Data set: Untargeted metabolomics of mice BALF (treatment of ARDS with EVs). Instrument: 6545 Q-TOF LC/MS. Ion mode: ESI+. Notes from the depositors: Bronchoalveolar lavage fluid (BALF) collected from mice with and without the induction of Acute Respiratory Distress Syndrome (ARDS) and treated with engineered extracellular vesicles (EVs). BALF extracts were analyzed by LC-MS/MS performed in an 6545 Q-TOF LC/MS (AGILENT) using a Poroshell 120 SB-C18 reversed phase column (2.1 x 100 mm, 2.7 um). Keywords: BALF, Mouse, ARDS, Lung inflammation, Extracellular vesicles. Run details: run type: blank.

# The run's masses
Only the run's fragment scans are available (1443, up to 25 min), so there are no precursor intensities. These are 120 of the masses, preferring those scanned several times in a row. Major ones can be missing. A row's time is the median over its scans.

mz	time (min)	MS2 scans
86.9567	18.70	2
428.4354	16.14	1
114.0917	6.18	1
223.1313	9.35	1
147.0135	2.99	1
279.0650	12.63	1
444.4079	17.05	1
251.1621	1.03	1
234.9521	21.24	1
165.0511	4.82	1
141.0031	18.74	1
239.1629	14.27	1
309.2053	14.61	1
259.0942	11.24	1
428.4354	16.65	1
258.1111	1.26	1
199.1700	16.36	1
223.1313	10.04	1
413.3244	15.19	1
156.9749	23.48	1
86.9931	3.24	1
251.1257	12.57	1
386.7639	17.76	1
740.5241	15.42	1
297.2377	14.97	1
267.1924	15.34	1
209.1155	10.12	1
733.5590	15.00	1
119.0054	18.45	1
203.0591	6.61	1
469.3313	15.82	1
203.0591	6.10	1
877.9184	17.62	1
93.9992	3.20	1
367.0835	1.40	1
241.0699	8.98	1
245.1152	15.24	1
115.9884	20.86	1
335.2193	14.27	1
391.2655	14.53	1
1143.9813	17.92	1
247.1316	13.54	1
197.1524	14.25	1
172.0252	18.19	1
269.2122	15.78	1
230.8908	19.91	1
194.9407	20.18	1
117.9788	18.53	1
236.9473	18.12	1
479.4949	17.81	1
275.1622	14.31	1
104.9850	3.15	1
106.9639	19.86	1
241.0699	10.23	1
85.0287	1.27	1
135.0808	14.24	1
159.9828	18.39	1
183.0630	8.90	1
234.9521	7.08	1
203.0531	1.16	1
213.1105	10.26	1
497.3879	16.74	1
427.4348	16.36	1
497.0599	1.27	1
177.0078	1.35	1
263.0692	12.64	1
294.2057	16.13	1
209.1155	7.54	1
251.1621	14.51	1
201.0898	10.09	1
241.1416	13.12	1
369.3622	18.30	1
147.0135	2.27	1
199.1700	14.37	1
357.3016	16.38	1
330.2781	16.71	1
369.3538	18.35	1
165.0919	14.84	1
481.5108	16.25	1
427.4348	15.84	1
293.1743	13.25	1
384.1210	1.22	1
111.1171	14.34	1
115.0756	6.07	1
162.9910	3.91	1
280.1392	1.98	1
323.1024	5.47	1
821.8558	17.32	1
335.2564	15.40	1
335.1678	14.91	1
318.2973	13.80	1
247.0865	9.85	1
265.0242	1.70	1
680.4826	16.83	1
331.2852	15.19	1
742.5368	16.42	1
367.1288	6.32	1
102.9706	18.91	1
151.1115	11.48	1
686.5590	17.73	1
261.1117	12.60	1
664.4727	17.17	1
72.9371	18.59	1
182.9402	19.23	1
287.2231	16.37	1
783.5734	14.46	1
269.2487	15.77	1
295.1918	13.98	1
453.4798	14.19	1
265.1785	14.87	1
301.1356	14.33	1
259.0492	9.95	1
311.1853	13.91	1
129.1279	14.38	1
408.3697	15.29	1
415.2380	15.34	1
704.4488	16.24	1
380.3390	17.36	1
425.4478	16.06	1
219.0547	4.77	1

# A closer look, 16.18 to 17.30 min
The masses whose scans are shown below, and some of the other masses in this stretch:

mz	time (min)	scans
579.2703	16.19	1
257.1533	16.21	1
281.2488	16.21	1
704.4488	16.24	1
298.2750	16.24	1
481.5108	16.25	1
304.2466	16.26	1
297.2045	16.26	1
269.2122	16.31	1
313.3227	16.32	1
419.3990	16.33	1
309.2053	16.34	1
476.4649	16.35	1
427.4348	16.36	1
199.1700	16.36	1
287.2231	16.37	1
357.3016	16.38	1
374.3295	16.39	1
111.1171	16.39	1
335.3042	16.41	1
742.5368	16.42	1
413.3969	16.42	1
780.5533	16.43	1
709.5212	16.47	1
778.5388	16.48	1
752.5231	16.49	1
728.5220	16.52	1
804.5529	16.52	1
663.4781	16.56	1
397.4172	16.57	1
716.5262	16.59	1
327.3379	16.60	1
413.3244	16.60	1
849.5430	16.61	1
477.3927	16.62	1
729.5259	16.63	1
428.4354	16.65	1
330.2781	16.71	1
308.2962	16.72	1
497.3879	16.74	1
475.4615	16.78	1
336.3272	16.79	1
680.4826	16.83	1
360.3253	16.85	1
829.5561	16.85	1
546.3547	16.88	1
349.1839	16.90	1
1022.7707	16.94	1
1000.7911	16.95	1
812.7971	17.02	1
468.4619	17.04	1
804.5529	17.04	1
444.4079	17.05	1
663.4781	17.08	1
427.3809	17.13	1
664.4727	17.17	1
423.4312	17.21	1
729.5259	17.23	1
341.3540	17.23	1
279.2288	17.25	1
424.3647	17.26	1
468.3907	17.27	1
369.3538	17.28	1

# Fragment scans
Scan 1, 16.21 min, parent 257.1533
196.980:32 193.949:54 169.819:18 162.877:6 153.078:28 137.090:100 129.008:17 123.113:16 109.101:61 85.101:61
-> Best ion formula, uncertain: C15H22NaO2+. This scan alone may not settle the call. Some main peaks are unassigned, so the spectrum may be mixed.

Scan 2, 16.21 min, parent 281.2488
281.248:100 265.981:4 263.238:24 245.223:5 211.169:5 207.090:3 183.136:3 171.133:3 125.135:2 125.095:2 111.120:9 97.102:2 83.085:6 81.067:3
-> Likely formula C18H32O2 ([M+H]+, ion C18H33O2+).
Assigned peaks:
- 281.248 precursor
- 263.238 C18H31O+ (H2O lost)
- 211.169 C13H23O2+ (C5H10 lost)
- 97.102 C7H13+
- 83.085 C6H11+

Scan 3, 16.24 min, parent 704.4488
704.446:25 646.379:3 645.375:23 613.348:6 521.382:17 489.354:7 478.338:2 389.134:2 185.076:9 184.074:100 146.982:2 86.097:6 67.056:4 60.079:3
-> Likely formula C36H66NO10P ([M+H]+, ion C36H67NO10P+). Class: Glycerophospholipids.
Assigned peaks:
- 704.446 precursor
- 645.375 C33H58O10P+ (C3H9N lost)
- 521.382 C31H53O6+
- 184.074 C5H15NO4P+
- 86.097 C5H12N+

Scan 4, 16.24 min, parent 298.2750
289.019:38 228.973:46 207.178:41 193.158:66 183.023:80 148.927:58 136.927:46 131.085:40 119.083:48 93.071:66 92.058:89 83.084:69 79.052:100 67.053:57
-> The ion is C18H36NO2+. Some main peaks are unassigned, so the spectrum may be mixed.

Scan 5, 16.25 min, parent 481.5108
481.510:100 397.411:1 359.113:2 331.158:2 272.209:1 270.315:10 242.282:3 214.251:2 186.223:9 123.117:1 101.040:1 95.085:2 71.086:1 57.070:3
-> The ion is C31H65N2O+.
Assigned peaks:
- 481.510 precursor
- 270.315 C18H40N+
- 186.223 C12H28N+
- 123.117 C9H15+
- 95.085 C7H11+
- 71.086 C5H11+
- 57.070 C4H9+

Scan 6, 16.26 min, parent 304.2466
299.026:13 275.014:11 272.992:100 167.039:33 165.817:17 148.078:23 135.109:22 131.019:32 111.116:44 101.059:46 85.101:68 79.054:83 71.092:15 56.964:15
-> No annotation.

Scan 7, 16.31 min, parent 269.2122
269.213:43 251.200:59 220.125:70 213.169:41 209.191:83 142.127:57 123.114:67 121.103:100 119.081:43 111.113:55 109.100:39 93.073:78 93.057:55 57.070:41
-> Best ion formula, uncertain: C16H29O3+. Some main peaks are unassigned, so the spectrum may be mixed.

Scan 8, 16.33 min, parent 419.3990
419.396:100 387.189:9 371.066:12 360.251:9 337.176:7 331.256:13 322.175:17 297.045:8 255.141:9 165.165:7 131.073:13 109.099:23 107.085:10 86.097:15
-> Best ion formula, uncertain: C25H52N2NaO+. Another ion of the same compound would help confirm this.

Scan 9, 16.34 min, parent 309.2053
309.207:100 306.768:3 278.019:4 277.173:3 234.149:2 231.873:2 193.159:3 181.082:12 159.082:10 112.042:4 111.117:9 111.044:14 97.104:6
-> The ion is C16H30NaO4+. This scan alone may not settle the call.

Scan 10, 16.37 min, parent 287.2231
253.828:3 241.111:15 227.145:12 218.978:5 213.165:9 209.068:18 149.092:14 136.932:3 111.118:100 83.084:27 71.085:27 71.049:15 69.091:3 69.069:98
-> Likely 2,2,4-Trimethyl-1,3-pentadienol diisobutyrate, CC(C)C(=O)OCC(C)(C)C(OC(=O)C(C)C)C(C)C (C16H30O4, [M+H]+). Class: Carboxylic acids and derivatives.
Structure candidates for C16H30O4 [M+H]+, most likely first:
- 2,2,4-Trimethyl-1,3-pentadienol diisobutyrate, CC(C)C(=O)OCC(C)(C)C(OC(=O)C(C)C)C(C)C (87%)
- something else (13%)
Assigned peaks:
- 111.118 C8H15+
- 71.085 C5H11+
- 71.049 C4H7O+ (piece *C(=O)C(C)C)
- 69.069 C5H9+

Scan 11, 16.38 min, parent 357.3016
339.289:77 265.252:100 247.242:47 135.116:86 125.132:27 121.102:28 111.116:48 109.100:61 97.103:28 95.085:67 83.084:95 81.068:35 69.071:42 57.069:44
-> Likely formula C21H40O4 ([M+H]+, ion C21H41O4+). Class: Glycerolipids.
Assigned peaks:
- 339.289 C21H39O3+ (H2O lost)
- 265.252 C18H33O+ (C3H8O3 lost)
- 247.242 C18H31+
- 135.116 C10H15+
- 125.132 C9H17+
- 121.102 C9H13+
- 111.116 C8H15+
- 109.100 C8H13+
- 97.103 C7H13+
- 95.085 C7H11+
- 69.071 C5H9+
- 57.069 C4H9+

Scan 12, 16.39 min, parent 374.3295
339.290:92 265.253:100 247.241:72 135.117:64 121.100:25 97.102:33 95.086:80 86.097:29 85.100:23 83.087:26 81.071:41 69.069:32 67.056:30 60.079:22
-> Appears at about the same time as scan 11, and together they fit one molecule, C21H40O4, as [M+H]+ there and [M+NH4]+ here. The ion is then C21H44NO4+.
Assigned peaks:
- 339.290 C21H39O3+ (H2O + NH3 lost)
- 265.253 C18H33O+
- 247.241 C18H31+
- 135.117 C10H15+
- 97.102 C7H13+
- 95.086 C7H11+
- 83.087 C6H11+
- 81.071 C6H9+
- 69.069 C5H9+

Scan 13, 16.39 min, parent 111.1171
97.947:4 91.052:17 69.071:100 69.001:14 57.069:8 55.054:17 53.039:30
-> The ion is C8H15+.
Assigned peaks:
- 69.071 C5H9+ (C3H6 lost)
- 57.069 C4H9+ (C4H6 lost)
- 55.054 C4H7+ (C4H8 lost)
- 53.039 C4H5+ (C4H10 lost)

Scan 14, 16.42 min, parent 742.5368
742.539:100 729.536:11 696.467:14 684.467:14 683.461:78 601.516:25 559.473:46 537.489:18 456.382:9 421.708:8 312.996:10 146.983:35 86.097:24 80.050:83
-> Best ion formula, uncertain: C39H78NNaO8P+. Class: Glycerophospholipids.
Assigned peaks:
- 742.539 precursor
- 683.461 C36H69NaO8P+ (C3H9N lost)
- 601.516 C37H70NaO4+
- 146.983 C2H5NaO4P+
- 86.097 C5H12N+
- 80.050 C5H6N+

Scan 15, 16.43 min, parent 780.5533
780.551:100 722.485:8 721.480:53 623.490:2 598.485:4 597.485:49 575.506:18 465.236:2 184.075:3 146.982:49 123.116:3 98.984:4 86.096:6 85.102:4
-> A weak lead: PC 34:2, C42H80NO8P, [M+Na]+.
Assigned peaks:
- 780.551 precursor
- 721.480 C39H71NaO8P+ (C3H9N lost)
- 184.075 C12H10NO+
- 146.982 C2H5NaO4P+
- 86.096 C5H12N+
- 85.102 C6H13+

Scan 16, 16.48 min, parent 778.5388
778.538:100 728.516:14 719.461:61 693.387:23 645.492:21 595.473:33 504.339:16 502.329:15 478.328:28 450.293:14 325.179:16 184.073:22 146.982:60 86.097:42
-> Likely the lipid PC 34:3 (C42H78NO8P, [M+Na]+).
Assigned peaks:
- 778.538 precursor
- 728.516 C38H76NNaO8P+ (C4H2 lost)
- 719.461 C39H69NaO8P+ (C3H9N lost)
- 450.293 C20H46NNaO6P+
- 146.982 C2H5NaO4P+
- 86.097 C5H12N+

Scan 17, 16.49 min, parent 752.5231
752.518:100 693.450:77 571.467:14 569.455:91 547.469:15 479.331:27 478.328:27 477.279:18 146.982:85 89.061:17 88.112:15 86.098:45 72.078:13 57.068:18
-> Likely formula C40H76NO8P ([M+Na]+, ion C40H76NNaO8P+). Class: Glycerophospholipids.
Assigned peaks:
- 752.518 precursor
- 693.450 C37H67NaO8P+ (C3H9N lost)
- 479.331 C28H48O4P+
- 477.279 C25H43NaO5P+
- 146.982 C2H5NaO4P+
- 88.112 C5H14N+

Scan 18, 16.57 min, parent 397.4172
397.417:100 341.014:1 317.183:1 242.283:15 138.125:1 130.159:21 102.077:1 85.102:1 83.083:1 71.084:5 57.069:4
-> Likely formula C25H52N2O ([M+H]+, ion C25H53N2O+). Class: Organic carbonic acids and derivatives.
Structure candidates for C25H52N2O [M+H]+, most likely first:
- CCCCCCCCCCCCCCCCNC(=O)NCCCCCCCC (in silico) (21%)
- 1,1,3-tris(2-ethylhexyl)urea, CCCCC(CC)CNC(=O)N(CC(CC)CCCC)CC(CC)CCCC (4%)
- something else (75%)
Assigned peaks:
- 397.417 precursor
- 242.283 C16H36N+
- 130.159 C8H20N+
- 85.102 C6H13+
- 57.069 C4H9+

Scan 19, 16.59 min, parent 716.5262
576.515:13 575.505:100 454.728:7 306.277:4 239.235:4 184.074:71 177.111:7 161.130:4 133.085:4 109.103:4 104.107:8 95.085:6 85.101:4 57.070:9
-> The ion is C39H75NO8P+. Class: Glycerophospholipids.
Assigned peaks:
- 576.515 C33H71NO4P+
- 575.505 C37H67O4+
- 239.235 C16H31O+
- 184.074 C5H15NO4P+
- 104.107 C5H14NO+
- 95.085 C7H11+
- 85.101 C6H13+
- 57.070 C4H9+

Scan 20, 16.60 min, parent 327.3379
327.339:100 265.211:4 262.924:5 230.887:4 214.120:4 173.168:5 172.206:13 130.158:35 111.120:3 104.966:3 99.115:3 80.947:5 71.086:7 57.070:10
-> Best ion formula, uncertain: C20H43N2O+.

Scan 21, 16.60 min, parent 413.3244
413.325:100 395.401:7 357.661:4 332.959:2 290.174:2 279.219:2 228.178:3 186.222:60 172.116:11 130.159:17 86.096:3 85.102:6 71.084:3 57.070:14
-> No confident match or formula.

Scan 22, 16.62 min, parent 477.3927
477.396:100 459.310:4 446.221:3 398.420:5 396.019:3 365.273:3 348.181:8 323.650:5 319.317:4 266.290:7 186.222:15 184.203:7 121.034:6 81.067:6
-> No annotation.

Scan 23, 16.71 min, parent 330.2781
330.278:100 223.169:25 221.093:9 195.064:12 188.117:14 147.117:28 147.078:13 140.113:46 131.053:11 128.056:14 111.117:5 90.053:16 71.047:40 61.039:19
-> The ion is C20H37NNaO+. Another ion of the same compound would help confirm this.

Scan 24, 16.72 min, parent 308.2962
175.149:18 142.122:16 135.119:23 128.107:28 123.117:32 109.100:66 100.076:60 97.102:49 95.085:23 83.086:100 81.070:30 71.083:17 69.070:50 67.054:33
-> A weak lead: FA 20:2 amide, C20H37NO, [M+H]+.
Assigned peaks:
- 142.122 C8H16NO+
- 128.107 C7H14NO+
- 123.117 C9H15+
- 109.100 C8H13+
- 100.076 C5H10NO+
- 97.102 C7H13+
- 95.085 C7H11+
- 83.086 C6H11+
- 81.070 C6H9+
- 69.070 C5H9+
- 67.054 C5H7+

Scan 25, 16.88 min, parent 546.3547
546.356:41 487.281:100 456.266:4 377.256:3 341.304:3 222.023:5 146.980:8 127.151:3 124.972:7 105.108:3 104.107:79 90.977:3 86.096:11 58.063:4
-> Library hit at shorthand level: LPC 18:0 | C26H54NO7P | [M+Na]+. The spectrum gives chain length, not branching or attachment site.
Assigned peaks:
- 546.356 precursor
- 487.281 C23H45NaO7P+ (C3H9N lost)
- 341.304 C21H41O3+
- 104.107 C5H14NO+
- 86.096 C5H12N+

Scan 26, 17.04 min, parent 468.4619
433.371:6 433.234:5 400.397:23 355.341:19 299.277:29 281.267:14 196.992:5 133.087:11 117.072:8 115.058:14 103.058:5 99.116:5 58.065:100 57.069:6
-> Ranked ion formulas (unconfirmed): C33H58N+, score 0.18; C30H62NS+, score 0.08. Neutral losses: C5H8 to 400.397.

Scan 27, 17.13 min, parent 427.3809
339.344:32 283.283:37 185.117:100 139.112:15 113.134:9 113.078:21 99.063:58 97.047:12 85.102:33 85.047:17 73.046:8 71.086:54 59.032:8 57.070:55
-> Likely formula C26H50O4 ([M+H]+, ion C26H51O4+). Class: Fatty Acyls.
Assigned peaks:
- 185.117 C10H17O3+
- 139.112 C9H15O+
- 85.102 C6H13+
- 71.086 C5H11+
- 57.070 C4H9+

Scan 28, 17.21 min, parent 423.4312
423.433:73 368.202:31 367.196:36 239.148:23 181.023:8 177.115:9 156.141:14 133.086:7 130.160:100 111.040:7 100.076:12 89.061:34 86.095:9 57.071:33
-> Not annotated.

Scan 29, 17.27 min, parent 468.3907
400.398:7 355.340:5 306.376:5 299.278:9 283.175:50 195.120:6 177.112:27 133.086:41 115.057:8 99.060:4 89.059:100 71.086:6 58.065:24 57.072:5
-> The ion is C24H54NO7+. Class: Organooxygen compounds.
Assigned peaks:
- 283.175 C12H27O7+
- 71.086 C5H11+

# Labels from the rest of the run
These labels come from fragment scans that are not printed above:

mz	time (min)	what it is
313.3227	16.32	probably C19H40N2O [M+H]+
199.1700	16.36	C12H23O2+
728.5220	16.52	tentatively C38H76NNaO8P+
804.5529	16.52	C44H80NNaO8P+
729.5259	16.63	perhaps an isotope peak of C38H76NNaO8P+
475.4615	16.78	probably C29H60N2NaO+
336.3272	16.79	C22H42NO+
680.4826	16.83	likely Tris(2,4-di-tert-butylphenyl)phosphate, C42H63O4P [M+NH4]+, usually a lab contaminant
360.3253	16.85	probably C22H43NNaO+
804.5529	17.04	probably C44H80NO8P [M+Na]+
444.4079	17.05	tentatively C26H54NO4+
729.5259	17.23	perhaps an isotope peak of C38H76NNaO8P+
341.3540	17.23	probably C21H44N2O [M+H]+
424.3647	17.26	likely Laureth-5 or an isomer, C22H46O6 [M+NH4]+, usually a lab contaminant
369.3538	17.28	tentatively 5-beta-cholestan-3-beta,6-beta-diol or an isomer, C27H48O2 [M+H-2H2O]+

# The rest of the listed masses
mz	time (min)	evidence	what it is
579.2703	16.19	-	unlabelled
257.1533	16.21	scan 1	tentatively C15H22NaO2+ (the spectrum may be mixed)
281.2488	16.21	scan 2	probably C18H32O2 [M+H]+
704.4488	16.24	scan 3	probably C36H66NO10P [M+H]+
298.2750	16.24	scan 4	probably C18H36NO2+ (the spectrum may be mixed)
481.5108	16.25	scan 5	C31H65N2O+
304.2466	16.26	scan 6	unlabelled
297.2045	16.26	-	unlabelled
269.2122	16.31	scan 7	tentatively C16H29O3+ (the spectrum may be mixed)
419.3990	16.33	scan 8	tentatively C25H52N2NaO+
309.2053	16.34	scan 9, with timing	probably [M+Na]+ of the molecule that gives 287.2231 (C16H30O4), usually a lab contaminant
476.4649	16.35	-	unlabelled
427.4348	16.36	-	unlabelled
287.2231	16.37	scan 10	likely 2,2,4-Trimethyl-1,3-pentadienol diisobutyrate, C16H30O4 [M+H]+, usually a lab contaminant
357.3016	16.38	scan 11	probably C21H40O4 [M+H]+
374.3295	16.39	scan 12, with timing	probably [M+NH4]+ of the molecule that gives 357.3016 (C21H40O4)
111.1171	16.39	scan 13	C8H15+
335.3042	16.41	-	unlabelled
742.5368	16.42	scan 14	tentatively C39H78NNaO8P+
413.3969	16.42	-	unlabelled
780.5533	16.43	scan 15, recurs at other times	tentatively PC 34:2, C42H80NO8P [M+Na]+ (perhaps background, or a peak's tail)
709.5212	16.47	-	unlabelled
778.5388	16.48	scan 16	likely PC 34:3, C42H78NO8P [M+Na]+
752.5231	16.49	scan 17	probably C40H76NO8P [M+Na]+
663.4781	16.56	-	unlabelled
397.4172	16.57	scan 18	probably C25H52N2O [M+H]+
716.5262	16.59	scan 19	C39H75NO8P+
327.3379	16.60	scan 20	tentatively C20H43N2O+
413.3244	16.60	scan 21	unlabelled
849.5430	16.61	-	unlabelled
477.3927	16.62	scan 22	unlabelled
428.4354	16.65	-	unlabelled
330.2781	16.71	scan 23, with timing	probably [M+Na]+ of the molecule that gives 308.2962 (tentatively FA 20:2 amide)
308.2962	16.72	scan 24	tentatively FA 20:2 amide, C20H37NO [M+H]+
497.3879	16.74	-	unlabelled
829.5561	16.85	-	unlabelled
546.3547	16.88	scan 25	putatively LPC 18:0, C26H54NO7P [M+Na]+
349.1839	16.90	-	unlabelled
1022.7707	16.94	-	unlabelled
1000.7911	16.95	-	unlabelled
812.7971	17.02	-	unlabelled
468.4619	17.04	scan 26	unlabelled
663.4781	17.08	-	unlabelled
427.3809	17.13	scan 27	probably C26H50O4 [M+H]+
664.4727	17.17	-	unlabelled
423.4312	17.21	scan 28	unlabelled
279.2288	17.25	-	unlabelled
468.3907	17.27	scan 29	C24H54NO7+

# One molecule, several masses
- At 16.37 min, 2 masses probably come from one molecule, likely 2,2,4-Trimethyl-1,3-pentadienol diisobutyrate (C16H30O4), usually a lab contaminant: 287.2231 [M+H]+ and 309.2053 [M+Na]+.
- At 16.38 min, 2 masses probably come from one molecule, C21H40O4: 357.3016 [M+H]+ and 374.3295 [M+NH4]+.
- At 16.72 min, 2 masses probably come from one molecule, tentatively FA 20:2 amide (C20H37NO): 308.2962 [M+H]+ and 330.2781 [M+Na]+.